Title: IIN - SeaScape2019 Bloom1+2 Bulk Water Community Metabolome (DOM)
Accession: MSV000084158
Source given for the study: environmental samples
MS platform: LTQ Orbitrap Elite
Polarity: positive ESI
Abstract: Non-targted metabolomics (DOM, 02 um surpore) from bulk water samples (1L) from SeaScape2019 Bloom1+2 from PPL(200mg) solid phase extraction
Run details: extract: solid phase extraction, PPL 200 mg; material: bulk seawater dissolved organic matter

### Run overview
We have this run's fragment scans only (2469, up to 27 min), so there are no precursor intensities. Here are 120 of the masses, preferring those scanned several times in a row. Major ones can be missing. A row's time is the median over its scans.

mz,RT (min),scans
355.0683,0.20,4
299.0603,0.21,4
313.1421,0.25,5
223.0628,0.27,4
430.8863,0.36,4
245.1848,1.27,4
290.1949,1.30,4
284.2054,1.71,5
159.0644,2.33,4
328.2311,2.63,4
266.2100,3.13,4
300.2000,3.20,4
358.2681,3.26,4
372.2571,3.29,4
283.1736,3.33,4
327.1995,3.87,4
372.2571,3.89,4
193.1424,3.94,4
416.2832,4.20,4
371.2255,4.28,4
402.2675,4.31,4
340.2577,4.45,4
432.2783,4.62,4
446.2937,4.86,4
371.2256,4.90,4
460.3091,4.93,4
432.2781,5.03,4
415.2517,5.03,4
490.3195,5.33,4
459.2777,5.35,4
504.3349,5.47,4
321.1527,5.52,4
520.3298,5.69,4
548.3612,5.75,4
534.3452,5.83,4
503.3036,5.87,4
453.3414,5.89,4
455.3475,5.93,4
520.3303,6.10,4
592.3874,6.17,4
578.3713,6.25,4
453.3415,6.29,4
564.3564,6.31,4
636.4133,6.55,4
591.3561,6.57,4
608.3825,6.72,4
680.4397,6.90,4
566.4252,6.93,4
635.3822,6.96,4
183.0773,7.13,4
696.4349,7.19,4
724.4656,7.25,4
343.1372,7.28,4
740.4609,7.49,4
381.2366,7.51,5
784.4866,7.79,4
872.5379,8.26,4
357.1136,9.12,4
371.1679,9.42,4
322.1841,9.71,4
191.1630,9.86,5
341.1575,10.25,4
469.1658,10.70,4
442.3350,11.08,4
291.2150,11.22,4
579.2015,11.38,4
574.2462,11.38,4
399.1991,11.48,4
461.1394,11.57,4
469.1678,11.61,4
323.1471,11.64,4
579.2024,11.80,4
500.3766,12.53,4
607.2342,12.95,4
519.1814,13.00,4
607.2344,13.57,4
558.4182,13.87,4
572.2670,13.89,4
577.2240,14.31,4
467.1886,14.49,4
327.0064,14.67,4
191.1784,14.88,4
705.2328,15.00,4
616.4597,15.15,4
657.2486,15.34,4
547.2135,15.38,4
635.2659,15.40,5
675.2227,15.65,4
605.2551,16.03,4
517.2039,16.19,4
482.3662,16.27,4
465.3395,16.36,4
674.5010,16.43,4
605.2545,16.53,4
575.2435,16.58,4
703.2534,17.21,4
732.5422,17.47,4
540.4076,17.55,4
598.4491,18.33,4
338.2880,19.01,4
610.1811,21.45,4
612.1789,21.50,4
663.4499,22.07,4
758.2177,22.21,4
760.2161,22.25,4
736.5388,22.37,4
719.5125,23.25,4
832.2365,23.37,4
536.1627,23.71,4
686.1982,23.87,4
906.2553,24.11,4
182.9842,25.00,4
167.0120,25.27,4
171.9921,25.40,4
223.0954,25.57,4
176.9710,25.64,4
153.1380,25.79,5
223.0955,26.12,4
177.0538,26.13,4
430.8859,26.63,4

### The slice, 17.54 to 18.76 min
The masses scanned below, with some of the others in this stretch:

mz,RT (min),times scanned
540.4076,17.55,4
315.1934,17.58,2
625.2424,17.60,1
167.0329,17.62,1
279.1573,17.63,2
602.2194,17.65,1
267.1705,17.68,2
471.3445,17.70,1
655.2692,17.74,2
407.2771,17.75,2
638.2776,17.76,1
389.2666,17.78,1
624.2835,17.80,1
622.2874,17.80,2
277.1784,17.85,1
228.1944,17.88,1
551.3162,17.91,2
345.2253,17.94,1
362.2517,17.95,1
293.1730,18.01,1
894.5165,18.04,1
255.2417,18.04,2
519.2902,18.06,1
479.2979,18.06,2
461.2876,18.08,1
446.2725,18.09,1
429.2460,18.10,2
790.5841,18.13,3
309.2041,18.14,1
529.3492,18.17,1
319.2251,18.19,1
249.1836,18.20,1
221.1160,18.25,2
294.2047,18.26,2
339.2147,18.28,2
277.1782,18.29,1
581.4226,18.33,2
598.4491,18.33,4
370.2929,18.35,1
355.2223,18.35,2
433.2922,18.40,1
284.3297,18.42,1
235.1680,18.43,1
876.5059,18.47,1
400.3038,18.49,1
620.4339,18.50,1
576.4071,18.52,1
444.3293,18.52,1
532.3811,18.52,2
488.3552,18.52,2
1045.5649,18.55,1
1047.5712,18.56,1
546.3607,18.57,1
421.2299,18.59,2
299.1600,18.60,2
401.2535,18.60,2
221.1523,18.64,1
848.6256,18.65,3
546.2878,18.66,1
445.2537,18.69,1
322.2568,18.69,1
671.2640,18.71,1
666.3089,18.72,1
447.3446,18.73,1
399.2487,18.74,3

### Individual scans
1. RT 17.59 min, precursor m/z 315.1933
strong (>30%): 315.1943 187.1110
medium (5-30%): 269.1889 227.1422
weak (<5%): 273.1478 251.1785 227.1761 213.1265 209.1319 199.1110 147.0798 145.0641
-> [M+H]+ of 1,4a-dimethyl-9-oxo-7-propan-2-yl-3,4,10,10a-tetrahydro-2H-phenanthrene-1-carboxylic acid (C20H26O3); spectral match. CC(C)c1ccc2c(c1)C(=O)CC1C(C)(C(=O)O)CCCC21C.
Peak assignments: 145.0641 C10H9O+; 147.0798 C10H11O+; 187.1110 C13H15O+; 199.1110 C14H15O+; 209.1319 C16H17+; 213.1265 C15H17O+; 227.1422 C16H19O+ loss of C4H8O2; 251.1785 C19H23+ loss of CH2O2 + H2O; 269.1889 C19H25O+ loss of CH2O2; 273.1478 C17H21O3+ loss of C3H6; 315.1943 precursor

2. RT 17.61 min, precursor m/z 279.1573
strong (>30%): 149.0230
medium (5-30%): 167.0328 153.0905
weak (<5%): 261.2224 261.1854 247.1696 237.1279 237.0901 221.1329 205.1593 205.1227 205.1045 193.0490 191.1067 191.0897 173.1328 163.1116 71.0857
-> Ion C16H23O4+, likely [M+H]+ of C16H22O4; structure open.
Peak assignments: 149.0230 C8H5O3+; 153.0905 C9H13O2+; 167.0328 C8H7O4+

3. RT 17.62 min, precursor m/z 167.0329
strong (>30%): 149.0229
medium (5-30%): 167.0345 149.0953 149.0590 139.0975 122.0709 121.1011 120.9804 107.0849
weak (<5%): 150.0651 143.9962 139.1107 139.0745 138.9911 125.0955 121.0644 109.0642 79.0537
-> Ion C8H7O4+, likely [M+H]+ of C8H6O4; structure open.
Peak assignments: 79.0537 C6H7+ loss of C2O4; 149.0229 C8H5O3+ loss of H2O; 167.0345 precursor

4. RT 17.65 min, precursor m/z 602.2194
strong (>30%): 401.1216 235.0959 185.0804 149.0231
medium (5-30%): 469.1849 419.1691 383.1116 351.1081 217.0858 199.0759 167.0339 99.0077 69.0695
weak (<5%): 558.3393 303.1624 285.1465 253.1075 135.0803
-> Ion C30H36NO12+, likely [M+NH4]+ of C30H32O12; structure open.
Peak assignments: 69.0695 C5H9+; 99.0077 C4H3O3+; 149.0231 C8H5O3+; 167.0339 C8H7O4+; 185.0804 C9H13O4+; 217.0858 C13H13O3+; 235.0959 C13H15O4+; 383.1116 C21H19O7+; 401.1216 C21H21O8+; 419.1691 C22H27O8+; 469.1849 C26H29O8+
Structure candidates for C30H32O12 [M+NH4]+, most likely first: 0.12 CC(C)(COC(=O)C=CC(=O)O)COC(=O)c1ccc(C(=O)OCC(C)(C)COC(=O)c2ccc(C(=O)O)cc2)cc1 (in silico); 0.88 not listed

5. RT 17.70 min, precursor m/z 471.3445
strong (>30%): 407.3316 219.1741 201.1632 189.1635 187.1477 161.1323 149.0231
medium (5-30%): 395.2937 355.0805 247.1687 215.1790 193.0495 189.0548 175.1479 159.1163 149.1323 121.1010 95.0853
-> Ion C30H47O4+, likely [M+H]+ of C30H46O4; structure open.
Peak assignments: 95.0853 C7H11+; 121.1010 C9H13+; 149.0231 C8H5O3+; 149.1323 C11H17+; 159.1163 C12H15+; 161.1323 C12H17+; 175.1479 C13H19+; 187.1477 C14H19+; 189.0548 C11H9O3+; 189.1635 C14H21+; 193.0495 C10H9O4+; 201.1632 C15H21+; 215.1790 C16H23+; 219.1741 C15H23O+; 247.1687 C16H23O2+; 395.2937 C27H39O2+ loss of C3H8O2
Structure candidates, most likely first: 0.07 CC1(C)CCC2(C(=O)O)CCC3(C)C(=CCC4C5(C)CCC(=O)C(C)(CO)C5CCC43C)C2C1 as [M+H]+; 0.07 C=C(C)C1CCC2(C(=O)O)CCC3(C)C(CCC4C5(C)CCC(=O)C(C)(C)C5C(O)CC43C)C12 as [M+H]+; 0.03 Asiatic Acid, CC1CCC2(C(=O)O)CCC3(C)C(=CCC4C5(C)CC(O)C(O)C(C)(CO)C5CCC43C)C2C1C as [M+H-H2O]+; 0.83 not listed

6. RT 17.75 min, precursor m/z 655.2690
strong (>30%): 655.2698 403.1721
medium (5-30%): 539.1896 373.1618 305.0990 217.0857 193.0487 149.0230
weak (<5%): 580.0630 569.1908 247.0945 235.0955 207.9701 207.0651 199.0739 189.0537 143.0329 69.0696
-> Ion C33H44NaO12+, likely [M+Na]+ of C33H44O12; structure open.
Peak assignments: 69.0696 C5H9+; 143.0329 C6H7O4+; 149.0230 C8H5O3+; 189.0537 C11H9O3+; 193.0487 C10H9O4+; 199.0739 C13H11O2+; 207.0651 C11H11O4+; 217.0857 C13H13O3+; 235.0955 C13H15O4+; 247.0945 C14H15O4+; 305.0990 C14H18NaO6+; 655.2698 precursor

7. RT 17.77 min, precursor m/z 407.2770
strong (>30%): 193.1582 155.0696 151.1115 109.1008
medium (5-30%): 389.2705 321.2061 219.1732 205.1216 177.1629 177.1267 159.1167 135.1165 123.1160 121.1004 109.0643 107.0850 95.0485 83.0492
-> Composition C24H39O5+; not identified further.
Peak assignments: 83.0492 C5H7O+; 95.0485 C6H7O+; 107.0850 C8H11+; 109.0643 C7H9O+; 109.1008 C8H13+; 121.1004 C9H13+; 123.1160 C9H15+; 135.1165 C10H15+; 151.1115 C10H15O+; 155.0696 C8H11O3+; 159.1167 C12H15+; 177.1267 C12H17O+; 177.1629 C13H21+; 193.1582 C13H21O+; 205.1216 C13H17O2+; 219.1732 C15H23O+; 321.2061 C19H29O4+ loss of C5H10O

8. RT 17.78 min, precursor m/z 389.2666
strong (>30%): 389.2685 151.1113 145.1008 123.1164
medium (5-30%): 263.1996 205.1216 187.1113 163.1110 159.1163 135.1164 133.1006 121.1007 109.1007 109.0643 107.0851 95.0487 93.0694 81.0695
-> Composition C24H37O4+; not identified further.
Peak assignments: 81.0695 C6H9+; 93.0694 C7H9+; 95.0487 C6H7O+; 107.0851 C8H11+; 109.0643 C7H9O+; 109.1007 C8H13+; 121.1007 C9H13+; 123.1164 C9H15+; 133.1006 C10H13+; 135.1164 C10H15+; 145.1008 C11H13+; 151.1113 C10H15O+; 159.1163 C12H15+; 163.1110 C11H15O+; 187.1113 C13H15O+; 205.1216 C13H17O2+; 263.1996 C17H27O2+; 389.2685 precursor

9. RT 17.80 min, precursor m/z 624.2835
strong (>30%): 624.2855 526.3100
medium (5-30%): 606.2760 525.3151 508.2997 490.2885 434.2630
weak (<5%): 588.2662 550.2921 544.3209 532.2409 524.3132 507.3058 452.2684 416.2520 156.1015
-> C35H41F3N3O2S+ fits the precursor's mass; [M+H]+ of C35H40F3N3O2S. Structure not assigned.
Peak assignments: 156.1015 C8H14NO2+; 508.2997 C32H40F2NO2+; 526.3100 C35H41FNO2+ loss of F2N2S; 588.2662 C35H37F3N3S+ loss of 2 H2O; 606.2760 C35H39F3N3OS+ loss of H2O; 624.2855 precursor

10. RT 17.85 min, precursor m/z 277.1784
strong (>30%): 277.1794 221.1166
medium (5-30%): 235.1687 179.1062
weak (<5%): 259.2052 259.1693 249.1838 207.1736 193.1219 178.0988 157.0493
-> Composition C17H25O3+; not identified further.
Peak assignments: 179.1062 C11H15O2+ loss of C6H10O; 221.1166 C13H17O3+ loss of C4H8; 235.1687 C15H23O2+ loss of C2H2O; 277.1794 precursor

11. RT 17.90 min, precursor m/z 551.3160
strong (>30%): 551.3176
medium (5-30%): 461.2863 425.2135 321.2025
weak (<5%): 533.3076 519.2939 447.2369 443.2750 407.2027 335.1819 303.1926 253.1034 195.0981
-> Ion C28H48NaO9+, likely [M+Na]+ of C28H48O9; structure open.
Peak assignments: 195.0981 C9H16NaO3+; 253.1034 C11H18NaO5+; 303.1926 C17H28NaO3+; 321.2025 C17H30NaO4+; 335.1819 C17H28NaO5+; 407.2027 C20H32NaO7+; 425.2135 C20H34NaO8+; 443.2750 C25H40NaO5+; 533.3076 C28H46NaO8+ loss of H2O; 551.3176 precursor

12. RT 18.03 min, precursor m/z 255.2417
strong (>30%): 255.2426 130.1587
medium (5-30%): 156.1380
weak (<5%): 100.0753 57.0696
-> Ion C15H31N2O+, likely [M+H]+ of C15H30N2O; structure open. Likely class: Organic carbonic acids and derivatives.
Peak assignments: 130.1587 C8H20N+; 156.1380 C9H18NO+ loss of C6H13N; 255.2426 precursor
Structure candidates for C15H30N2O [M+H]+, most likely first: 0.32 1,1-dibutyl-3-cyclohexylurea, CCCCN(CCCC)C(=O)NC1CCCCC1; 0.17 3-cyclohexyl-1,1-bis(2-methylpropyl)urea, CC(C)CN(CC(C)C)C(=O)NC1CCCCC1; 0.51 not listed

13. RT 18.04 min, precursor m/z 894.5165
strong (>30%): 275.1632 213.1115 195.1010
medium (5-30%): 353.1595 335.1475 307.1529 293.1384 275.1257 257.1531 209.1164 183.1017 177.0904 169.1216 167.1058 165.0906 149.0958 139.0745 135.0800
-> Composition C47H76NO15+; not identified further.
Peak assignments: 135.0800 C9H11O+; 139.0745 C8H11O2+; 149.0958 C10H13O+; 165.0906 C10H13O2+; 167.1058 C10H15O2+; 169.1216 C10H17O2+; 177.0904 C11H13O2+; 183.1017 C10H15O3+; 195.1010 C11H15O3+; 209.1164 C12H17O3+; 213.1115 C11H17O4+; 257.1531 C17H21O2+; 275.1257 C16H19O4+; 275.1632 C17H23O3+; 293.1384 C16H21O5+; 307.1529 C17H23O5+; 335.1475 C18H23O6+; 353.1595 C18H25O7+

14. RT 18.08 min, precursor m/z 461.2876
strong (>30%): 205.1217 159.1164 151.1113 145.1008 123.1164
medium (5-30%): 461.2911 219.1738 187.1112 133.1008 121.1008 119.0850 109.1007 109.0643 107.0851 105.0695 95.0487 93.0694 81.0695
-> Composition C27H41O6+; not identified further.
Peak assignments: 81.0695 C6H9+; 93.0694 C7H9+; 95.0487 C6H7O+; 105.0695 C8H9+; 107.0851 C8H11+; 109.0643 C7H9O+; 109.1007 C8H13+; 119.0850 C9H11+; 121.1008 C9H13+; 123.1164 C9H15+; 133.1008 C10H13+; 145.1008 C11H13+; 151.1113 C10H15O+; 159.1164 C12H15+; 187.1112 C13H15O+; 205.1217 C13H17O2+; 219.1738 C15H23O+; 461.2911 precursor

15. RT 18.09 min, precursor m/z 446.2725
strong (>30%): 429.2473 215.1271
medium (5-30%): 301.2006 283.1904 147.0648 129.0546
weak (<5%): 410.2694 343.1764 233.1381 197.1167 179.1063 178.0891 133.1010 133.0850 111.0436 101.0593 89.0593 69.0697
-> Composition C22H40NO8+; not identified further.
Peak assignments: 129.0546 C6H9O3+; 147.0648 C6H11O4+; 197.1167 C11H17O3+; 215.1271 C11H19O4+; 283.1904 C16H27O4+; 301.2006 C16H29O5+; 429.2473 C22H37O8+ loss of NH3

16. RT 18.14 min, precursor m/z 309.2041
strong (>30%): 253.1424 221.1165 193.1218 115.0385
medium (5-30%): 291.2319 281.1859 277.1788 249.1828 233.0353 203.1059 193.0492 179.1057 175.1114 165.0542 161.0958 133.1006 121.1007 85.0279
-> Ion C18H29O4+, likely [M+H]+ of C18H28O4; structure open.
Peak assignments: 85.0279 C4H5O2+; 115.0385 C5H7O3+; 121.1007 C9H13+; 133.1006 C10H13+; 161.0958 C11H13O+; 165.0542 C9H9O3+; 175.1114 C12H15O+; 179.1057 C11H15O2+; 193.1218 C12H17O2+; 221.1165 C13H17O3+ loss of C5H12O; 253.1424 C14H21O4+ loss of C4H8; 277.1788 C17H25O3+ loss of CH4O

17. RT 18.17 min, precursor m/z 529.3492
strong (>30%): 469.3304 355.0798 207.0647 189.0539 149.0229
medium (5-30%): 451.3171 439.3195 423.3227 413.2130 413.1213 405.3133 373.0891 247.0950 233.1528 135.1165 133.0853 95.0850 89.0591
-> Ion formula probably C32H49O6+.
Peak assignments: 95.0850 C7H11+; 135.1165 C10H15+; 149.0229 C8H5O3+; 189.0539 C11H9O3+; 207.0647 C11H11O4+; 233.1528 C15H21O2+; 247.0950 C14H15O4+; 405.3133 C29H41O+; 423.3227 C29H43O2+; 439.3195 C29H43O3+ loss of C3H6O3; 451.3171 C30H43O3+ loss of C2H6O3; 469.3304 C30H45O4+ loss of C2H4O2

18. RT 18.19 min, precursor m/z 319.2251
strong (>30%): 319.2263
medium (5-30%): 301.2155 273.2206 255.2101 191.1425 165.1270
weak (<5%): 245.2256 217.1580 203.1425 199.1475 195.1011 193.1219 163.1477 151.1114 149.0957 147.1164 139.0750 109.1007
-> Ion C20H31O3+, likely [M+H]+ of C20H30O3; structure open. Likely class: Prenol lipids.
Peak assignments: 109.1007 C8H13+; 139.0750 C8H11O2+; 147.1164 C11H15+; 149.0957 C10H13O+; 151.1114 C10H15O+; 163.1477 C12H19+; 165.1270 C11H17O+; 191.1425 C13H19O+; 193.1219 C12H17O2+; 195.1011 C11H15O3+; 199.1475 C15H19+; 203.1425 C14H19O+; 217.1580 C15H21O+; 245.2256 C18H29+ loss of C2H2O3; 255.2101 C19H27+ loss of CH2O2 + H2O; 273.2206 C19H29O+ loss of CH2O2; 301.2155 C20H29O2+ loss of H2O; 319.2263 precursor

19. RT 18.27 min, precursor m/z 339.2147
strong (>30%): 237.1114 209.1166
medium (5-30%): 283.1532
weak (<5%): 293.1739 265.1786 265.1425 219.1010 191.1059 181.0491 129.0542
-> Composition C19H31O5+; not identified further.
Peak assignments: 209.1166 C12H17O3+; 237.1114 C13H17O4+; 283.1532 C15H23O5+ loss of C4H8; 293.1739 C17H25O4+ loss of C2H6O

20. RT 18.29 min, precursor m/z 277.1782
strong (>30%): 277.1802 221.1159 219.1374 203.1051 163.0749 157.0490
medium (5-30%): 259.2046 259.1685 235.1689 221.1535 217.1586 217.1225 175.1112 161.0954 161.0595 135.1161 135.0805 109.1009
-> Composition C17H25O3+; not identified further.
Peak assignments: 109.1009 C8H13+; 135.0805 C9H11O+; 135.1161 C10H15+; 161.0595 C10H9O2+; 161.0954 C11H13O+; 163.0749 C10H11O2+; 175.1112 C12H15O+; 203.1051 C13H15O2+ loss of C4H10O; 217.1225 C14H17O2+ loss of C3H8O; 217.1586 C15H21O+ loss of C2H4O2; 219.1374 C14H19O2+ loss of C3H6O; 221.1159 C13H17O3+ loss of C4H8; 221.1535 C14H21O2+ loss of C3H4O; 235.1689 C15H23O2+ loss of C2H2O; 259.1685 C17H23O2+ loss of H2O; 277.1802 precursor

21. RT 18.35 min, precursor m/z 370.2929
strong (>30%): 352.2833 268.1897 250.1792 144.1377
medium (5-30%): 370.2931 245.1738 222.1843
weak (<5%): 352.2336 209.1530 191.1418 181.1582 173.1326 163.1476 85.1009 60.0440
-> Ion formula probably C21H40NO4+.
Peak assignments: 144.1377 C8H18NO+; 163.1476 C12H19+; 222.1843 C14H24NO+; 245.1738 C13H25O4+; 268.1897 C15H26NO3+; 352.2833 C21H38NO3+ loss of H2O; 370.2931 precursor

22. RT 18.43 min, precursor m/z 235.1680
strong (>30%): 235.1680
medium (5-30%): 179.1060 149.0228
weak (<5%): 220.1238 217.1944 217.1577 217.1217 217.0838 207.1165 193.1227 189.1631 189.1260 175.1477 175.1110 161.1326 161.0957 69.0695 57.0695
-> Composition C15H23O2+; not identified further.
Peak assignments: 57.0695 C4H9+; 69.0695 C5H9+; 161.0957 C11H13O+ loss of C4H10O; 161.1326 C12H17+ loss of C3H6O2; 175.1110 C12H15O+ loss of C3H8O; 175.1477 C13H19+ loss of C2H4O2; 179.1060 C11H15O2+ loss of C4H8; 189.1260 C13H17O+ loss of C2H6O; 189.1631 C14H21+ loss of CH2O2; 217.1577 C15H21O+ loss of H2O; 235.1680 precursor
Structure candidates for C15H22O2 [M+H]+, most likely first: 0.17 Petasol, C=C(C)C1CC2(C)C(=CC1=O)CCC(O)C2C; 0.83 not listed

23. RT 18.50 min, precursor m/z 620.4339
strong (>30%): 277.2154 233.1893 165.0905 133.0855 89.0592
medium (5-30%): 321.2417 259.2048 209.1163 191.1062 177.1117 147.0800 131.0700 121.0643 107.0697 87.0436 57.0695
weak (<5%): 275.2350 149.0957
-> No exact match. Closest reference: Nonoxynol-9, CCCCCCCCCc1ccc(OCCOCCOCCOCCOCCOCCOCCOCCOCCO)cc1 ([M+NH4]+ 634.4525), shifted by -14.0157 (-CH2). That gives C32H58O10 ([M+NH4]+). Reads as one CH2 fewer (demethylated form or lower homolog). The link is tentative.
Peak assignments: 57.0695 C4H9+; 87.0436 C4H7O2+; 89.0592 C4H9O2+; 107.0697 C4H11O3+; 121.0643 C8H9O+; 131.0700 C6H11O3+; 133.0855 C6H13O3+; 147.0800 C10H11O+; 149.0957 C10H13O+; 165.0905 C10H13O2+; 177.1117 C8H17O4+; 191.1062 C12H15O2+; 209.1163 C12H17O3+; 233.1893 C16H25O+; 259.2048 C18H27O+; 277.2154 C18H29O2+; 321.2417 C20H33O3+

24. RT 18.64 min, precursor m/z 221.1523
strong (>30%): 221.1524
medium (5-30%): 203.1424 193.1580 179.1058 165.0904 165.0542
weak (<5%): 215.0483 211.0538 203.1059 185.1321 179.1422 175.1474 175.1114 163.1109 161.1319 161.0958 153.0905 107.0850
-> Ion C14H21O2+, likely [M+H]+ of C14H20O2; structure open.
Peak assignments: 107.0850 C8H11+; 153.0905 C9H13O2+ loss of C5H8; 161.0958 C11H13O+ loss of C3H8O; 161.1319 C12H17+ loss of C2H4O2; 163.1109 C11H15O+ loss of C3H6O; 165.0904 C10H13O2+ loss of C4H8; 175.1114 C12H15O+ loss of C2H6O; 175.1474 C13H19+ loss of CH2O2; 179.1058 C11H15O2+ loss of C3H6; 179.1422 C12H19O+ loss of C2H2O; 185.1321 C14H17+ loss of 2 H2O; 193.1580 C13H21O+ loss of CO; 203.1424 C14H19O+ loss of H2O; 221.1524 precursor
Structure candidates for C14H20O2 [M+H]+, most likely first: 0.09 2,6-Di-tert-butyl-1,4-benzoquinone, CC(C)(C)C1=CC(=O)C=C(C(C)(C)C)C1=O; 0.04 3,5-Di-tert-butyl-o-benzoquinone, CC(C)(C)C1=CC(=O)C(=O)C(C(C)(C)C)=C1; 0.87 not listed

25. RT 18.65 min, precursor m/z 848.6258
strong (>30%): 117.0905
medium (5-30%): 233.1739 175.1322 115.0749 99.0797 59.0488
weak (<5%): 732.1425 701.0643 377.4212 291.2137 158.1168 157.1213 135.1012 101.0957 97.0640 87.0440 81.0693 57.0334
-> [M+NH4]+ of C42H86O15, probably CC(O)COC(C)COC(C)COC(C)COC(C)COC(C)COC(C)COC(C)COC(C)COC(C)COC(C)COC(C)COC(C)COC(C)CO.
Peak assignments: 59.0488 C3H7O+; 87.0440 C4H7O2+; 99.0797 C6H11O+; 115.0749 C6H11O2+; 117.0905 C6H13O2+; 175.1322 C9H19O3+; 233.1739 C12H25O4+
Structure candidates for C42H86O15 [M+NH4]+, most likely first: 0.77 CC(O)COC(C)COC(C)COC(C)COC(C)COC(C)COC(C)COC(C)COC(C)COC(C)COC(C)COC(C)COC(C)COC(C)CO; 0.23 not listed

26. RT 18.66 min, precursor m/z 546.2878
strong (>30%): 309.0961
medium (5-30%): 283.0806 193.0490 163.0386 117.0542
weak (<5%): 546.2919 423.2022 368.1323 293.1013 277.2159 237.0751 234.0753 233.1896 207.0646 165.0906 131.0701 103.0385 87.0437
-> Ion formula probably C26H44NO11+. Much of the strong signal is not assigned to this ion.

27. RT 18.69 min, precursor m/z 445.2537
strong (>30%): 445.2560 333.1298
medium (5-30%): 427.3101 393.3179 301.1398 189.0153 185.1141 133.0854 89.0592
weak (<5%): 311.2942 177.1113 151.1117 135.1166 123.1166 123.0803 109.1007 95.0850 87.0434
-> Ion C24H38NaO6+, likely [M+Na]+ of C24H38O6; structure open.
Peak assignments: 87.0434 C4H7O2+; 95.0850 C7H11+; 109.1007 C8H13+; 123.0803 C8H11O+; 123.1166 C9H15+; 135.1166 C10H15+; 151.1117 C10H15O+; 185.1141 C8H18NaO3+; 189.0153 C8H6NaO4+; 301.1398 C16H22NaO4+; 333.1298 C16H22NaO6+; 445.2560 precursor

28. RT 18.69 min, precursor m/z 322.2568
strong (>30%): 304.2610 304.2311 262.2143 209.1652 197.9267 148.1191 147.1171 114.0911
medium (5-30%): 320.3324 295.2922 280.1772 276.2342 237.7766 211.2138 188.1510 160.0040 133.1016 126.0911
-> Ion formula probably C16H36NO5+. This ion alone may not settle the call.

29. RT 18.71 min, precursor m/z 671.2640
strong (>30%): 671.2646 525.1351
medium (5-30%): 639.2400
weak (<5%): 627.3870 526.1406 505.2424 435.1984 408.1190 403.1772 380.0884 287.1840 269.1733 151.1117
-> Ion C33H44NaO13+, likely [M+Na]+ of C33H44O13; structure open.
Peak assignments: 269.1733 C15H25O4+; 505.2424 C27H37O9+; 525.1351 C25H26NaO11+; 639.2400 C32H40NaO12+ loss of CH4O; 671.2646 precursor

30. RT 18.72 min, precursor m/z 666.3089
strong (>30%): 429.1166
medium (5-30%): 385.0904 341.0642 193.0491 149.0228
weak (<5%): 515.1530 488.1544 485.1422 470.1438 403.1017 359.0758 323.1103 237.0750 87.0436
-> Comes out with scan 29, and the two masses fit one molecule, C33H44O13, as [M+Na]+ there and [M+NH4]+ here. That would make the ion C33H48NO13+.

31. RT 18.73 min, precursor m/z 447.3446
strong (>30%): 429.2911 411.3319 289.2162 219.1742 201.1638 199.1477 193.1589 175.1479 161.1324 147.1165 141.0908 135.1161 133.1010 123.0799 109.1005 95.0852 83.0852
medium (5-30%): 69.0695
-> Composition C28H47O4+; not identified further.
Peak assignments: 69.0695 C5H9+; 83.0852 C6H11+; 95.0852 C7H11+; 109.1005 C8H13+; 123.0799 C8H11O+; 133.1010 C10H13+; 135.1161 C10H15+; 141.0908 C8H13O2+; 147.1165 C11H15+; 161.1324 C12H17+; 175.1479 C13H19+; 193.1589 C13H21O+; 199.1477 C15H19+; 201.1638 C15H21+; 219.1742 C15H23O+; 289.2162 C19H29O2+

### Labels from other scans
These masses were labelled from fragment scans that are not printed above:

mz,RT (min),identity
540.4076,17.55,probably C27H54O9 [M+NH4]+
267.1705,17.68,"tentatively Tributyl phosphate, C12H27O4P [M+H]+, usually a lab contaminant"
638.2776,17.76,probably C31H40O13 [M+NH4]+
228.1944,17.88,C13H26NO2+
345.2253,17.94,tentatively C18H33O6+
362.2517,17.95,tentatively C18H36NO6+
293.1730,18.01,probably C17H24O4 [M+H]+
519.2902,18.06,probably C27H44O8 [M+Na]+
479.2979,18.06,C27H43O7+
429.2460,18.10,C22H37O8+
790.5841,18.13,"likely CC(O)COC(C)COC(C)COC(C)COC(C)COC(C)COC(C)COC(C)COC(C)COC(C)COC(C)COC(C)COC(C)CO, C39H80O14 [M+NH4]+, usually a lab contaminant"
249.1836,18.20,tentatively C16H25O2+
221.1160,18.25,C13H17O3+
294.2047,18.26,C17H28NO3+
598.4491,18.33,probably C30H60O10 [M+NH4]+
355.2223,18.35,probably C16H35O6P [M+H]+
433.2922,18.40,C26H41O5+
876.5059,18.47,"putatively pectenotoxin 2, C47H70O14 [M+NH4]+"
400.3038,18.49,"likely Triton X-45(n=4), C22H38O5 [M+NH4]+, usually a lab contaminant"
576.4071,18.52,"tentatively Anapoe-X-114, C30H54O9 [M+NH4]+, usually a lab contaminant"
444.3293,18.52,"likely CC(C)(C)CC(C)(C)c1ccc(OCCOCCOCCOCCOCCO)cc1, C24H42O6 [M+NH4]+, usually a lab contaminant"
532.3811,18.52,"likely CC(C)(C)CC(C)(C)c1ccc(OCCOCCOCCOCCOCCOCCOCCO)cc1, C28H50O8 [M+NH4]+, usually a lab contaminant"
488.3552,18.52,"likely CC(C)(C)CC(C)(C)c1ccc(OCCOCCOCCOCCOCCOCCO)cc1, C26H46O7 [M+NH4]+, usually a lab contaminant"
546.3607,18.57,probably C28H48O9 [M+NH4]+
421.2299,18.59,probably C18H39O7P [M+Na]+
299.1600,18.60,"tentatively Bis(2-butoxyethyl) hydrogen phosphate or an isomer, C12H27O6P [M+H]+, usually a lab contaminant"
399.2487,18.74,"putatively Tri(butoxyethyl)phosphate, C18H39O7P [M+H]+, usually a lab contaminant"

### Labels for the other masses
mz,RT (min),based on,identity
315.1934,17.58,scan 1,"putatively 1,4a-dimethyl-9-oxo-7-propan-2-yl-3,4,10,10a-tetrahydro-2H-phenanthrene-1-carboxylic acid, C20H26O3 [M+H]+"
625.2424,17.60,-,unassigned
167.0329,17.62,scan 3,probably C8H6O4 [M+H]+
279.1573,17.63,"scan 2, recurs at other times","probably C16H22O4 [M+H]+ (perhaps background, or a peak's tail)"
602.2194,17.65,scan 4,probably C30H32O12 [M+NH4]+
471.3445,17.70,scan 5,probably C30H46O4 [M+H]+
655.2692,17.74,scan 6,probably C33H44O12 [M+Na]+
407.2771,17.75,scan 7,C24H39O5+
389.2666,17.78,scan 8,C24H37O4+
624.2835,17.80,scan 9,probably C35H40F3N3O2S [M+H]+
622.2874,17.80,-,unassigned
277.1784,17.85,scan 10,C17H25O3+
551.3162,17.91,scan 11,probably C28H48O9 [M+Na]+
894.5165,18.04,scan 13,C47H76NO15+
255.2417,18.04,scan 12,probably C15H30N2O [M+H]+
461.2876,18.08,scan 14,C27H41O6+
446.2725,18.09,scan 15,C22H40NO8+
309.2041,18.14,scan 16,probably C18H28O4 [M+H]+
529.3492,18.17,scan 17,tentatively C32H49O6+
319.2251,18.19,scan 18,probably C20H30O3 [M+H]+
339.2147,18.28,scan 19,C19H31O5+
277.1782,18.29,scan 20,C17H25O3+
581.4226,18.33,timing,probably [M+H]+ of the molecule that gives 598.4491 (C30H60O10)
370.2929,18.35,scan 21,tentatively C21H40NO4+
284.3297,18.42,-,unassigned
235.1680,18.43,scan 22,C15H23O2+
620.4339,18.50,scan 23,"probably C32H58O10 [M+NH4]+, in a PEG-type series, so probably a contaminant"
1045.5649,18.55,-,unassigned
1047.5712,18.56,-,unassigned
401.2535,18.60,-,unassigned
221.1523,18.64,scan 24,probably C14H20O2 [M+H]+
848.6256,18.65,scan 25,"likely CC(O)COC(C)COC(C)COC(C)COC(C)COC(C)COC(C)COC(C)COC(C)COC(C)COC(C)COC(C)COC(C)COC(C)CO, C42H86O15 [M+NH4]+, usually a lab contaminant"
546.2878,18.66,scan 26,tentatively C26H44NO11+ (the spectrum may be mixed)
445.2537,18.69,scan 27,probably C24H38O6 [M+Na]+
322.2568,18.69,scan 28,tentatively C16H36NO5+
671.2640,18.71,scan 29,probably C33H44O13 [M+Na]+
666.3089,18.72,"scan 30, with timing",probably [M+NH4]+ of the molecule that gives 671.2640 (C33H44O13)
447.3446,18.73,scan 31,C28H47O4+

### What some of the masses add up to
- At 18.33 min, 2 masses probably come from one molecule, C30H60O10: 598.4491 [M+NH4]+ and 581.4226 [M+H]+.
- At 18.71 min, 2 masses probably come from one molecule, C33H44O13: 671.2640 [M+Na]+ and 666.3089 [M+NH4]+.